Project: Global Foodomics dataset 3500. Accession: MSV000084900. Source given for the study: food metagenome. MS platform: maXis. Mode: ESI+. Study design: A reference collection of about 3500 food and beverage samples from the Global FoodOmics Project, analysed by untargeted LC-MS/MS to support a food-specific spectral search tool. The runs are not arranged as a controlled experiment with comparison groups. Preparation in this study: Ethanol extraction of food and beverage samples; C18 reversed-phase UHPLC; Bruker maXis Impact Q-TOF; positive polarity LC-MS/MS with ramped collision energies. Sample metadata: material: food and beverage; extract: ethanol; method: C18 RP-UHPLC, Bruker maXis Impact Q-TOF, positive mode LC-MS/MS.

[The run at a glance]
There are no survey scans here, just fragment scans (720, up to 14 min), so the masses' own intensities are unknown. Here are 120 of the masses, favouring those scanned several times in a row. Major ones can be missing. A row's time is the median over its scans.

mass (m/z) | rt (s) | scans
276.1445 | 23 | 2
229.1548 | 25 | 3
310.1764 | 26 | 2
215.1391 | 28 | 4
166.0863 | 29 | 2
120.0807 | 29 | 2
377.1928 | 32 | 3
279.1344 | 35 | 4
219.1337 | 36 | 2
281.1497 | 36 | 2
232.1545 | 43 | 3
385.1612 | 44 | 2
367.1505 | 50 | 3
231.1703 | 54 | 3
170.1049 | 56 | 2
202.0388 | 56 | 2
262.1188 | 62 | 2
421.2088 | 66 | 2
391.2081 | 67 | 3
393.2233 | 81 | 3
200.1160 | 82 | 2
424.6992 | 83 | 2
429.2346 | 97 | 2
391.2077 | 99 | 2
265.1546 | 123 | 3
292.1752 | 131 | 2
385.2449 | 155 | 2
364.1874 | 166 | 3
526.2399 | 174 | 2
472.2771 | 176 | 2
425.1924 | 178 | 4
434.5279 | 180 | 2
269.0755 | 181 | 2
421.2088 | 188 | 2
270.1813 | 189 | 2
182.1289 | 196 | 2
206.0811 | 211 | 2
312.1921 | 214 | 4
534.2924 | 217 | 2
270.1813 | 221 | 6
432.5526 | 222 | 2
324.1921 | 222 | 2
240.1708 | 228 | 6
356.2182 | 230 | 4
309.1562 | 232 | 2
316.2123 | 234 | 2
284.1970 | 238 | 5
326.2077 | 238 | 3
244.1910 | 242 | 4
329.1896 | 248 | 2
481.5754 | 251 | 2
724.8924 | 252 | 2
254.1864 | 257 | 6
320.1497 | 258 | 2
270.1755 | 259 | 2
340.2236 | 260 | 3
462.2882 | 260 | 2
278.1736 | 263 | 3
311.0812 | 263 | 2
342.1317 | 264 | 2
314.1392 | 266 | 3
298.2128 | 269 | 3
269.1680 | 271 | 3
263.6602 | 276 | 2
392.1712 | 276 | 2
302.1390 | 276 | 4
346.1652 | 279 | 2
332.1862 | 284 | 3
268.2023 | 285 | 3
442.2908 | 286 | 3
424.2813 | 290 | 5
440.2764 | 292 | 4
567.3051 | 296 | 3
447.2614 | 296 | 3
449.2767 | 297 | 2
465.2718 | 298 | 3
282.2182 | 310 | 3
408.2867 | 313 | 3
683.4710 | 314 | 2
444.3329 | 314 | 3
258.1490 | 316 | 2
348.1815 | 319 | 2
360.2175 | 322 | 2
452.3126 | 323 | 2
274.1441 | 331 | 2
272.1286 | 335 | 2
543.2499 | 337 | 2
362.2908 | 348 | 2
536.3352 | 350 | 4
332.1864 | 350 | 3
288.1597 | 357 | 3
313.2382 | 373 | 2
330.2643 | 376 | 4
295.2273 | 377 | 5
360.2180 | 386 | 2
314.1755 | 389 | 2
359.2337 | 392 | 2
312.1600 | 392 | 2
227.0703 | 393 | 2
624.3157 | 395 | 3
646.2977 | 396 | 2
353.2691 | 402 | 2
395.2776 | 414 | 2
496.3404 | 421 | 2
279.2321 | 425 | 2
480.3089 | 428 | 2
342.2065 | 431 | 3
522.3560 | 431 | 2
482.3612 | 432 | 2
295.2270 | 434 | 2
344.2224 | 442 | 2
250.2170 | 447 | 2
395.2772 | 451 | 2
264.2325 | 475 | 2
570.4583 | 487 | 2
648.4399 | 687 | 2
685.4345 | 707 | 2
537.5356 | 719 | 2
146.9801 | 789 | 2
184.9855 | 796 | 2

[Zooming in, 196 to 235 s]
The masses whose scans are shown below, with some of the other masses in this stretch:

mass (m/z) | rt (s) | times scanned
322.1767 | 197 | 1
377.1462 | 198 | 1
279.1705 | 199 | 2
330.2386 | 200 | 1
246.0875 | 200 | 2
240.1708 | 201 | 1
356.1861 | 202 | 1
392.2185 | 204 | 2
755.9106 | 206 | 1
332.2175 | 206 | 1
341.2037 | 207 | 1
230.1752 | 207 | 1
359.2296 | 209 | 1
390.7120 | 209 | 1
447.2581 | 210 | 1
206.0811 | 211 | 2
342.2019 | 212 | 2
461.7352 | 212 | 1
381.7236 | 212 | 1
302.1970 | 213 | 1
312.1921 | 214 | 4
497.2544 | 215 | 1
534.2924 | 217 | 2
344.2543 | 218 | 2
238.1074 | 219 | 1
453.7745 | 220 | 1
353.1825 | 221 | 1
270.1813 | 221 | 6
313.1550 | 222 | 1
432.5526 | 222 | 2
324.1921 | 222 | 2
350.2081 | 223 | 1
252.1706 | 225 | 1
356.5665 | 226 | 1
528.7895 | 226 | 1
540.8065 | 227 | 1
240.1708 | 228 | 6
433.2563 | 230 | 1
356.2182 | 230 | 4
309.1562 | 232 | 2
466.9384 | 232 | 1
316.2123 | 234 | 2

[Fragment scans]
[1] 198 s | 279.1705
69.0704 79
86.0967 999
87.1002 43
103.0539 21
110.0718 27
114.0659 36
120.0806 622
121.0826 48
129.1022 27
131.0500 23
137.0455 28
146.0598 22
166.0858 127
H-Leu-Phe-OH, C15H22N2O3, [M+H]+, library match (level 2). SMILES CC(C)CC(N)C(=O)NC(Cc1ccccc1)C(=O)O Regioisomers cannot be ruled out by MS2.
Peak formulas, by exact mass: 69.0704 C5H9+ | 86.0967 C5H12N+ | 120.0806 C8H10N+ | 129.1022 C6H13N2O+ | 166.0858 C9H12NO2+

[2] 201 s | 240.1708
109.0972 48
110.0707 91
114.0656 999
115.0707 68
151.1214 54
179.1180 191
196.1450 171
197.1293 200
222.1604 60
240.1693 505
The ion is C12H22N3O2+. (p = 0.95).
Peak formulas, by exact mass: 110.0707 C5H8N3+ | 114.0656 C4H8N3O+ | 179.1180 C10H15N2O+ (loss of C2H7NO) | 196.1450 C10H18N3O+ (loss of C2H4O) | 197.1293 C10H17N2O2+ (loss of C2H5N) | 222.1604 C12H20N3O+ (loss of H2O) | 240.1693 C12H22N3O2+ (precursor)

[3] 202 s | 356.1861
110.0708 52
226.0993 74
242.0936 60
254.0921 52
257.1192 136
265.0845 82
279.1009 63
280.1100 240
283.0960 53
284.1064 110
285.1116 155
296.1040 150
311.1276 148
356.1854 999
The ion is C21H26NO4+. (p = 1.00).
Peak formulas, by exact mass: 226.0993 C15H14O2+• | 242.0936 C15H14O3+• | 257.1192 C19H15N+• | 279.1009 C18H15O3+ | 280.1100 C18H16O3+• | 283.0960 C17H15O4+ (loss of C4H11N) | 285.1116 C17H17O4+ (loss of C4H9N) | 296.1040 C18H16O4+• | 311.1276 C19H19O4+ (loss of C2H7N) | 356.1854 C21H26NO4+ (precursor)

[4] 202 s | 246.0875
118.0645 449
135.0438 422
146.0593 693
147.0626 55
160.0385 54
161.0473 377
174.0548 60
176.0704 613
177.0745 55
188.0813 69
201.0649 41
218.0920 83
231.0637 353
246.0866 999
Tentatively CN1C(=Cc2ccc3c(c2)OCO3)C(=O)N=C1N (C12H11N3O3, [M+H]+). (p = 0.59). Class: Carboxylic acids and derivatives.
Peak formulas, by exact mass: 118.0645 C8H8N+ | 135.0438 C8H7O2+ | 146.0593 C9H8NO+ | 160.0385 C9H6NO2+ (loss of C3H6N2O) | 161.0473 C9H7NO2+• | 174.0548 C10H8NO2+ (loss of C2H4N2O) | 176.0704 C10H10NO2+ (loss of C2H2N2O) | 188.0813 C10H10N3O+ (loss of C2H2O2) | 201.0649 C11H9N2O2+ (loss of CH3NO) | 218.0920 C11H12N3O2+ (loss of CO) | 231.0637 C11H9N3O3+• | 246.0866 C12H12N3O3+ (precursor)
Ranked candidates for C12H11N3O3 [M+H]+: CN1C(=Cc2ccc3c(c2)OCO3)C(=O)N=C1N 0.59 | other 0.41

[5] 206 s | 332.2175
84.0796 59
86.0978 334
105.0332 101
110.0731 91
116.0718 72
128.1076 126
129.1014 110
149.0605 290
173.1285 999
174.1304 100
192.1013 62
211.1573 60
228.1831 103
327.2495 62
Likely formula C15H29N3O5 ([M+H]+, ion C15H30N3O5+). (p = 0.93).
Peak formulas, by exact mass: 105.0332 C7H5O+ | 128.1076 C7H14NO+ | 129.1014 C6H13N2O+ | 149.0605 C9H9O2+ | 173.1285 C8H17N2O2+
Ranked candidates for C15H29N3O5 [M+H]+: Ser-Leu-Leu, CC(C)CC(NC(=O)C(CC(C)C)NC(=O)C(N)CO)C(=O)O 0.15 | Ser-Ile-Leu, CCC(C)C(NC(=O)C(N)CO)C(=O)NC(CC(C)C)C(=O)O 0.05 | Ser-Leu-Ile, CCC(C)C(NC(=O)C(CC(C)C)NC(=O)C(N)CO)C(=O)O 0.04 | Ser-Ile-Ile, CCC(C)C(NC(=O)C(NC(=O)C(N)CO)C(C)CC)C(=O)O 0.04 | other 0.72

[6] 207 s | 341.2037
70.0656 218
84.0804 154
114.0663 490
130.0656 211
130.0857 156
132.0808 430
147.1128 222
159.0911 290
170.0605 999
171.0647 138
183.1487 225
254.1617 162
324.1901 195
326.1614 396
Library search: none. No confident formula. Fragments with one fitting formula: 159.0911 C10H11N2+, 147.1128 C6H15N2O2+, 132.0808 C9H10N+, 130.0656 C9H8N+, 114.0663 C4H8N3O+, 84.0804 C5H10N+, 70.0656 C4H8N+. Commonly read as 159.0911 (tryptophan immonium), 130.0656 (indole methylene), 84.0804 (lysine or pipecolate immonium), though other structures fit.

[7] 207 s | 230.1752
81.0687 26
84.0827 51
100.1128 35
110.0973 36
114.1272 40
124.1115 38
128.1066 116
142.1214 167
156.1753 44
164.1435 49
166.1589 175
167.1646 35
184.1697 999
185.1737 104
Likely formula C12H23NO3 ([M+H]+, ion C12H24NO3+). (p = 0.94). Class: Carboxylic acids and derivatives.
Peak formulas, by exact mass: 128.1066 C7H14NO+ | 156.1753 C10H22N+ (loss of C2H2O3) | 164.1435 C11H18N+ | 166.1589 C11H20N+ (loss of CH2O2 + H2O) | 184.1697 C11H22NO+ (loss of CH2O2)

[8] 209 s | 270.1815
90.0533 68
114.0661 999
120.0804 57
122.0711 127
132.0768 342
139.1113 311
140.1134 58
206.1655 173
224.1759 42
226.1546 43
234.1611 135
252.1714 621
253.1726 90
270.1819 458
Likely formula C13H23N3O3 ([M+H]+, ion C13H24N3O3+). (p = 0.73).
Peak formulas, by exact mass: 114.0661 C4H8N3O+ | 120.0804 C8H10N+ | 122.0711 C6H8N3+ | 132.0768 C4H10N3O2+ | 139.1113 C9H15O+ | 206.1655 C12H20N3+ (loss of CH2O2 + H2O) | 224.1759 C12H22N3O+ (loss of CH2O2) | 226.1546 C11H20N3O2+ (loss of C2H4O) | 252.1714 C13H22N3O2+ (loss of H2O) | 270.1819 C13H24N3O3+ (precursor)

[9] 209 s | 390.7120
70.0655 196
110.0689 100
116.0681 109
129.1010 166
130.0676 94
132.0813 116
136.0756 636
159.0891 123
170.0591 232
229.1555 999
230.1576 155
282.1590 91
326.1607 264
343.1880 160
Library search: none. No confident formula. Fragments with one fitting formula: 136.0756 C8H10NO+, 132.0813 C9H10N+, 70.0655 C4H8N+. Commonly read as 136.0756 (tyrosine immonium), 70.0655 (proline immonium), though other structures fit.

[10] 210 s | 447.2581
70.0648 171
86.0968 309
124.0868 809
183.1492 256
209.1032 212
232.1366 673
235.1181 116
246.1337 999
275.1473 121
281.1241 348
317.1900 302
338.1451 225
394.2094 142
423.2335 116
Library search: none. No confident formula. Fragments with one fitting formula: 124.0868 C6H10N3+, 86.0968 C5H12N+, 70.0648 C4H8N+. Commonly read as 86.0968 (leucine or isoleucine immonium), 70.0648 (proline immonium), though other structures fit.

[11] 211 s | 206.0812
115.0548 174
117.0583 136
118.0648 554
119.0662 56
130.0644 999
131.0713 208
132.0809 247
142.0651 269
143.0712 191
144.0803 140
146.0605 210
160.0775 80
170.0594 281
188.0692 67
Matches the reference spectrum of Indolelactic acid. Formula C11H11NO3, ion [M+H]+, structure O=C(O)C(O)Cc1c[nH]c2ccccc12.
Peak formulas, by exact mass: 115.0548 C9H7+ (loss of C2H5NO3) | 118.0648 C8H8N+ (piece *c1c[nH]c2ccccc12) | 130.0644 C9H8N+ indolylmethyl (quinolinium) | 132.0809 C9H10N+ (piece *Cc1c[nH]c2ccccc12) | 142.0651 C10H8N+ (loss of CH2O2 + H2O) | 144.0803 C10H10N+ (loss of CH2O3) | 146.0605 C9H8NO+ (loss of C2H4O2) | 170.0594 C11H8NO+ (loss of 2 H2O)

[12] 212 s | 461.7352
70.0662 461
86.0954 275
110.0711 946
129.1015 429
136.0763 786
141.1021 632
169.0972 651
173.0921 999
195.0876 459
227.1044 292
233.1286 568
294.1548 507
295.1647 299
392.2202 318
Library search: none. No confident formula. Fragments with one fitting formula: 173.0921 C7H13N2O3+, 169.0972 C8H13N2O2+, 141.1021 C7H13N2O+, 110.0711 C5H8N3+. Commonly read as 110.0711 (histidine immonium), though other structures fit.

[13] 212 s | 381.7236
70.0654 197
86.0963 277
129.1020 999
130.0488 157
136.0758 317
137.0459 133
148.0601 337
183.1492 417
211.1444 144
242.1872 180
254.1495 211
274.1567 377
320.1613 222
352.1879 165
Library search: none. No confident formula. Fragments with one fitting formula: 137.0459 C5H5N4O+, 136.0758 C8H10NO+, 129.1020 C6H13N2O+, 86.0963 C5H12N+, 70.0654 C4H8N+. Commonly read as 136.0758 (tyrosine immonium), 86.0963 (leucine or isoleucine immonium), 70.0654 (proline immonium), though other structures fit.

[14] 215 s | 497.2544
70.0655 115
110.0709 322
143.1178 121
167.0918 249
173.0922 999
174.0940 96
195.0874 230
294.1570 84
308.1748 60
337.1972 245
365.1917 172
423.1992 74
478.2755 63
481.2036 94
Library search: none. No confident formula. Fragments with one fitting formula: 173.0922 C7H13N2O3+, 143.1178 C7H15N2O+, 110.0709 C5H8N3+, 70.0655 C4H8N+. Commonly read as 110.0709 (histidine immonium), though other structures fit.

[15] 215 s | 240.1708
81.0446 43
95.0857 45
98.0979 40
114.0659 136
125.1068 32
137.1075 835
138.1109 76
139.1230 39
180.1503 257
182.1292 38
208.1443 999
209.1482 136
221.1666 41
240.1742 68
Likely formula C12H21N3O2 ([M+H]+, ion C12H22N3O2+). (p = 0.97).
Peak formulas, by exact mass: 81.0446 C4H5N2+ | 95.0857 C7H11+ | 114.0659 C4H8N3O+ | 137.1075 C8H13N2+ | 180.1503 C10H18N3+ (loss of C2H4O2) | 208.1443 C11H18N3O+ (loss of CH4O)

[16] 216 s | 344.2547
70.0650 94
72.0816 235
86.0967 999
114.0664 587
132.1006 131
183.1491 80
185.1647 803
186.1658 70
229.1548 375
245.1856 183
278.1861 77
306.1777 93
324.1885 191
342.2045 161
Likely formula C17H33N3O4 ([M+H]+, ion C17H34N3O4+). (p = 0.96).
Peak formulas, by exact mass: 70.0650 C4H8N+ | 72.0816 C4H10N+ | 86.0967 C5H12N+ | 114.0664 C4H8N3O+ | 183.1491 C10H19N2O+ | 185.1647 C10H21N2O+ | 229.1548 C11H21N2O3+ | 245.1856 C12H25N2O3+ (loss of C5H9NO) | 278.1861 C15H24N3O2+

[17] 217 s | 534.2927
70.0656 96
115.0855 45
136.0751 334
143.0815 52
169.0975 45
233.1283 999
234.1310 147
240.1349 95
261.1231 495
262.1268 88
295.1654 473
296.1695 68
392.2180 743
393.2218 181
Likely formula C26H39N5O7 ([M+H]+, ion C26H40N5O7+). (p = 0.99). Class: Polypeptides.
Peak formulas, by exact mass: 70.0656 C4H8N+ | 136.0751 C8H10NO+ | 143.0815 C6H11N2O2+ | 169.0975 C8H13N2O2+ | 233.1283 C13H17N2O2+ | 240.1349 C11H18N3O3+ | 261.1231 C14H17N2O3+ | 295.1654 C15H23N2O4+ | 392.2180 C20H30N3O5+
Ranked candidates for C26H39N5O7 [M+H]+: CC(C)CC(NC(=O)C(Cc1ccc(O)cc1)NC(=O)C1CCCN1C(=O)C(C)NC(=O)C(C)N)C(=O)O (in silico) 0.13 | CCC(C)C(NC(=O)C(Cc1ccc(O)cc1)NC(=O)C1CCCN1C(=O)C(C)NC(=O)C(C)N)C(=O)O (in silico) 0.07 | other 0.80

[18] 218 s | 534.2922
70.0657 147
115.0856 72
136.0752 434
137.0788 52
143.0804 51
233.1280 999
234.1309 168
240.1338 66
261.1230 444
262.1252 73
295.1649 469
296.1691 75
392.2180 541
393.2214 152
Likely formula C26H39N5O7 ([M+H]+, ion C26H40N5O7+). (p = 0.99). Class: Polypeptides.
Peak formulas, by exact mass: 70.0657 C4H8N+ | 115.0856 C5H11N2O+ | 136.0752 C8H10NO+ | 233.1280 C13H17N2O2+ | 240.1338 C11H18N3O3+ | 261.1230 C14H17N2O3+ | 295.1649 C15H23N2O4+ | 392.2180 C20H30N3O5+
Ranked candidates for C26H39N5O7 [M+H]+: CC(C)CC(NC(=O)C(Cc1ccc(O)cc1)NC(=O)C1CCCN1C(=O)C(C)NC(=O)C(C)N)C(=O)O (in silico) 0.13 | CCC(C)C(NC(=O)C(Cc1ccc(O)cc1)NC(=O)C1CCCN1C(=O)C(C)NC(=O)C(C)N)C(=O)O (in silico) 0.07 | other 0.80

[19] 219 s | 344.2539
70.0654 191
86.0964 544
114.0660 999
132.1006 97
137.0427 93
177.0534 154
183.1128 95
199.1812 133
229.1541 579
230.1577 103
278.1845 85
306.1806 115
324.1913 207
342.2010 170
Likely formula C17H33N3O4 ([M+H]+, ion C17H34N3O4+). (p = 0.96).
Peak formulas, by exact mass: 70.0654 C4H8N+ | 86.0964 C5H12N+ | 114.0660 C4H8N3O+ | 183.1128 C9H15N2O2+ | 199.1812 C11H23N2O+ | 229.1541 C11H21N2O3+

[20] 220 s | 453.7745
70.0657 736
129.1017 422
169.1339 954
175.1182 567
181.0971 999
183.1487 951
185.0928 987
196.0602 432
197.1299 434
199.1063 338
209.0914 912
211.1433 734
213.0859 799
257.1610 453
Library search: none. No confident formula. Fragments with one fitting formula: 169.1339 C9H17N2O+, 70.0657 C4H8N+. Commonly read as 70.0657 (proline immonium), though other structures fit.

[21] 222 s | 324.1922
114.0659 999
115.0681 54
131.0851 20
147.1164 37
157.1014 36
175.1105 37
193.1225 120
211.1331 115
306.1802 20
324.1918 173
Tentative composition C16H26N3O4+. This ion alone may not settle the call. (p = 0.58).
Peak formulas, by exact mass: 114.0659 C4H8N3O+ | 193.1225 C12H17O2+ | 211.1331 C12H19O3+ | 324.1918 C16H26N3O4+ (precursor)

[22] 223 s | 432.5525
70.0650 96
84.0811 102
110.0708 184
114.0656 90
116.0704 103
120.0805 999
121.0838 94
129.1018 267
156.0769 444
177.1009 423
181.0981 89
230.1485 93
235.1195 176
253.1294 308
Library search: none. No confident formula. Fragments with one fitting formula: 156.0769 C6H10N3O2+, 129.1018 C6H13N2O+, 120.0805 C8H10N+, 116.0704 C5H10NO2+, 114.0656 C4H8N3O+, 110.0708 C5H8N3+, 84.0811 C5H10N+, 70.0650 C4H8N+. Commonly read as 120.0805 (phenylalanine immonium), 110.0708 (histidine immonium), though other structures fit.

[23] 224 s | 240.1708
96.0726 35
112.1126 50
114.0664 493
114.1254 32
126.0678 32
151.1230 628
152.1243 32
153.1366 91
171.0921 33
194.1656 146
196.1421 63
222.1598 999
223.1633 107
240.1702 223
Likely formula C12H21N3O2 ([M+H]+, ion C12H22N3O2+). (p = 0.93).
Peak formulas, by exact mass: 112.1126 C7H14N+ | 114.0664 C4H8N3O+ | 151.1230 C9H15N2+ (loss of C3H7NO2) | 194.1656 C11H20N3+ (loss of CH2O2) | 222.1598 C12H20N3O+ (loss of H2O) | 240.1702 C12H22N3O2+ (precursor)

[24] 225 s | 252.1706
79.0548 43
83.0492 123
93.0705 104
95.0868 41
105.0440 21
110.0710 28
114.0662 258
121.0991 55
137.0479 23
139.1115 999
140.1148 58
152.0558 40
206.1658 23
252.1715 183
This mass peaks at the same time as that of scan 8, and together they fit one molecule, C13H23N3O3, as [M+H]+ there and [M+H-H2O]+ here. So this ion is probably C13H22N3O2+.
Peak formulas, by exact mass: 79.0548 C6H7+ | 83.0492 C5H7O+ | 93.0705 C7H9+ | 114.0662 C4H8N3O+ | 139.1115 C9H15O+ | 252.1715 C13H22N3O2+ (precursor)

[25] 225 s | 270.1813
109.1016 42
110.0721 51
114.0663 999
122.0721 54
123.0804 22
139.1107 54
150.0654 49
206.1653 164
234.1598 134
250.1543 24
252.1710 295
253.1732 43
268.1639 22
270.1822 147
Likely formula C13H23N3O3 ([M+H]+, ion C13H24N3O3+). (p = 0.77).
Peak formulas, by exact mass: 109.1016 C8H13+ | 110.0721 C5H8N3+ | 114.0663 C4H8N3O+ | 206.1653 C12H20N3+ (loss of CH2O2 + H2O) | 234.1598 C13H20N3O+ (loss of 2 H2O) | 252.1710 C13H22N3O2+ (loss of H2O) | 270.1822 C13H24N3O3+ (precursor)

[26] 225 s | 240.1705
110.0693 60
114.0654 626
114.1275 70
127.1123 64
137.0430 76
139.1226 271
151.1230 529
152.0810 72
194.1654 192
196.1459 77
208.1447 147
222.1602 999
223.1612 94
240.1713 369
Likely formula C12H21N3O2 ([M+H]+, ion C12H22N3O2+). (p = 0.93).
Peak formulas, by exact mass: 114.0654 C4H8N3O+ | 114.1275 C7H16N+ | 127.1123 C8H15O+ | 139.1226 C8H15N2+ | 151.1230 C9H15N2+ (loss of C3H7NO2) | 152.0810 C7H10N3O+ (loss of C5H12O) | 194.1654 C11H20N3+ (loss of CH2O2) | 208.1447 C11H18N3O+ (loss of CH4O) | 222.1602 C12H20N3O+ (loss of H2O) | 240.1713 C12H22N3O2+ (precursor)

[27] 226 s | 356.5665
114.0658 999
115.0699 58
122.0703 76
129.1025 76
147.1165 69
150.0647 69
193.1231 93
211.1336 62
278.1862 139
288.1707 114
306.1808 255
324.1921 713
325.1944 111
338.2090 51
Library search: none. No confident formula. Fragments with one fitting formula: 147.1165 C11H15+, 129.1025 C6H13N2O+, 114.0658 C4H8N3O+.

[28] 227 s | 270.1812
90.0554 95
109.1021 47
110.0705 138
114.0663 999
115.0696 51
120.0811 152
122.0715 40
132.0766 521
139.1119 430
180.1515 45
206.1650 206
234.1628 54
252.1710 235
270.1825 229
Likely formula C13H23N3O3 ([M+H]+, ion C13H24N3O3+). (p = 0.77). Class: Carboxylic acids and derivatives.
Peak formulas, by exact mass: 90.0554 C3H8NO2+ | 109.1021 C8H13+ | 110.0705 C5H8N3+ | 114.0663 C4H8N3O+ | 120.0811 C8H10N+ | 132.0766 C4H10N3O2+ | 139.1119 C9H15O+ | 206.1650 C12H20N3+ (loss of CH2O2 + H2O) | 252.1710 C13H22N3O2+ (loss of H2O) | 270.1825 C13H24N3O3+ (precursor)

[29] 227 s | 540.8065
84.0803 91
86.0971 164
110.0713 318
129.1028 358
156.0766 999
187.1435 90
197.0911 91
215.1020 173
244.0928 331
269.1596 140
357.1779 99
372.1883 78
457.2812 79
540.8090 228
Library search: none. No confident formula. Fragments with one fitting formula: 156.0766 C6H10N3O2+, 129.1028 C6H13N2O+, 110.0713 C5H8N3+, 84.0803 C5H10N+. Commonly read as 110.0713 (histidine immonium), though other structures fit.

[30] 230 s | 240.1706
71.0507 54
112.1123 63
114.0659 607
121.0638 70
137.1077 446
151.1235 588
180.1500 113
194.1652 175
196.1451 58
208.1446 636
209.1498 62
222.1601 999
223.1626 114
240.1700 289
Likely formula C12H21N3O2 ([M+H]+, ion C12H22N3O2+). (p = 0.92).
Peak formulas, by exact mass: 112.1123 C7H14N+ | 114.0659 C4H8N3O+ | 137.1077 C8H13N2+ | 151.1235 C9H15N2+ (loss of C3H7NO2) | 180.1500 C10H18N3+ (loss of C2H4O2) | 194.1652 C11H20N3+ (loss of CH2O2) | 196.1451 C10H18N3O+ (loss of C2H4O) | 208.1446 C11H18N3O+ (loss of CH4O) | 222.1601 C12H20N3O+ (loss of H2O) | 240.1700 C12H22N3O2+ (precursor)

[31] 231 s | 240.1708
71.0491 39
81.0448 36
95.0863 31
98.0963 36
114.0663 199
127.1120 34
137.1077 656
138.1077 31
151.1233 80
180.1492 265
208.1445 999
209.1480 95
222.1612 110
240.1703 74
Likely formula C12H21N3O2 ([M+H]+, ion C12H22N3O2+). (p = 0.97).
Peak formulas, by exact mass: 114.0663 C4H8N3O+ | 137.1077 C8H13N2+ | 151.1233 C9H15N2+ (loss of C3H7NO2) | 180.1492 C10H18N3+ (loss of C2H4O2) | 208.1445 C11H18N3O+ (loss of CH4O) | 240.1703 C12H22N3O2+ (precursor)

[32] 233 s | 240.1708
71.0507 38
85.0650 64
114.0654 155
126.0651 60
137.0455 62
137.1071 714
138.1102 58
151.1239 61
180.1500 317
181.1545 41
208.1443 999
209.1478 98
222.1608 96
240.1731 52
Likely formula C12H21N3O2 ([M+H]+, ion C12H22N3O2+). (p = 0.96).
Peak formulas, by exact mass: 85.0650 C5H9O+ | 114.0654 C4H8N3O+ | 126.0651 C5H8N3O+ | 137.1071 C8H13N2+ | 180.1500 C10H18N3+ (loss of C2H4O2) | 208.1443 C11H18N3O+ (loss of CH4O) | 222.1608 C12H20N3O+ (loss of H2O) | 240.1731 C12H22N3O2+ (precursor)

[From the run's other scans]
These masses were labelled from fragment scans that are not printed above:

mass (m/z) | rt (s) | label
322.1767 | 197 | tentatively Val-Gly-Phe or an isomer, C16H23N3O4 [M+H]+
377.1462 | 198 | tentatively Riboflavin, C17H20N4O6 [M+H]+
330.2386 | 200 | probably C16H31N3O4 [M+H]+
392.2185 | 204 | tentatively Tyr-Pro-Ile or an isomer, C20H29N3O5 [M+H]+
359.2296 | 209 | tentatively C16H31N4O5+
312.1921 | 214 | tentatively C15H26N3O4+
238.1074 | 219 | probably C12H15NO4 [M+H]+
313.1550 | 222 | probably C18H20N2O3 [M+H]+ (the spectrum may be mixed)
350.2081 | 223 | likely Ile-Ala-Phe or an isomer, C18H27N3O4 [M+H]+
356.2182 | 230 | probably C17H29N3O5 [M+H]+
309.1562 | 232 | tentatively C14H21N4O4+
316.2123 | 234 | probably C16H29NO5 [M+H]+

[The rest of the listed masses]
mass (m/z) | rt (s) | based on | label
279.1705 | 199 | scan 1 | putatively H-Leu-Phe-OH or an isomer, C15H22N2O3 [M+H]+
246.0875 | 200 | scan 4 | tentatively CN1C(=Cc2ccc3c(c2)OCO3)C(=O)N=C1N, C12H11N3O3 [M+H]+
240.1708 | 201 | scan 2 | C12H22N3O2+
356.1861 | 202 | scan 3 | C21H26NO4+
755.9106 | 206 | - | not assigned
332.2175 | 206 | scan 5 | probably C15H29N3O5 [M+H]+
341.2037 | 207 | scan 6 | not assigned
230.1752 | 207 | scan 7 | probably C12H23NO3 [M+H]+
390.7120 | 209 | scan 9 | not assigned
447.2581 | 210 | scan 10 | not assigned
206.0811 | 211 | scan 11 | putatively Indolelactic acid, C11H11NO3 [M+H]+
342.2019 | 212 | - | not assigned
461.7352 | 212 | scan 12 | not assigned
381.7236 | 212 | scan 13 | not assigned
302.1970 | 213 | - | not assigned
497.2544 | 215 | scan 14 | not assigned
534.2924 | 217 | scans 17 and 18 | probably C26H39N5O7 [M+H]+
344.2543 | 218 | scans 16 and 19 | probably C17H33N3O4 [M+H]+
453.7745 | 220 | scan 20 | not assigned
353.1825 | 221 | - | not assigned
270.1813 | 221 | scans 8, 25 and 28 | probably C13H23N3O3 [M+H]+
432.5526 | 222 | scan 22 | not assigned
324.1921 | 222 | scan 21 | tentatively C16H26N3O4+
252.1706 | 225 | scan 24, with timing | probably [M+H-H2O]+ of the molecule that gives 270.1813 (C13H23N3O3)
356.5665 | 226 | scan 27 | not assigned
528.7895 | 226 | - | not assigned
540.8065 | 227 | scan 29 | not assigned
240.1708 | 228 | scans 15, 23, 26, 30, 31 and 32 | probably C12H21N3O2 [M+H]+
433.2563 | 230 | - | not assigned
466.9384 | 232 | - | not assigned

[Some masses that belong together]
- At 221 s, 2 masses probably come from one molecule, C13H23N3O3: 270.1813 [M+H]+ and 252.1706 [M+H-H2O]+.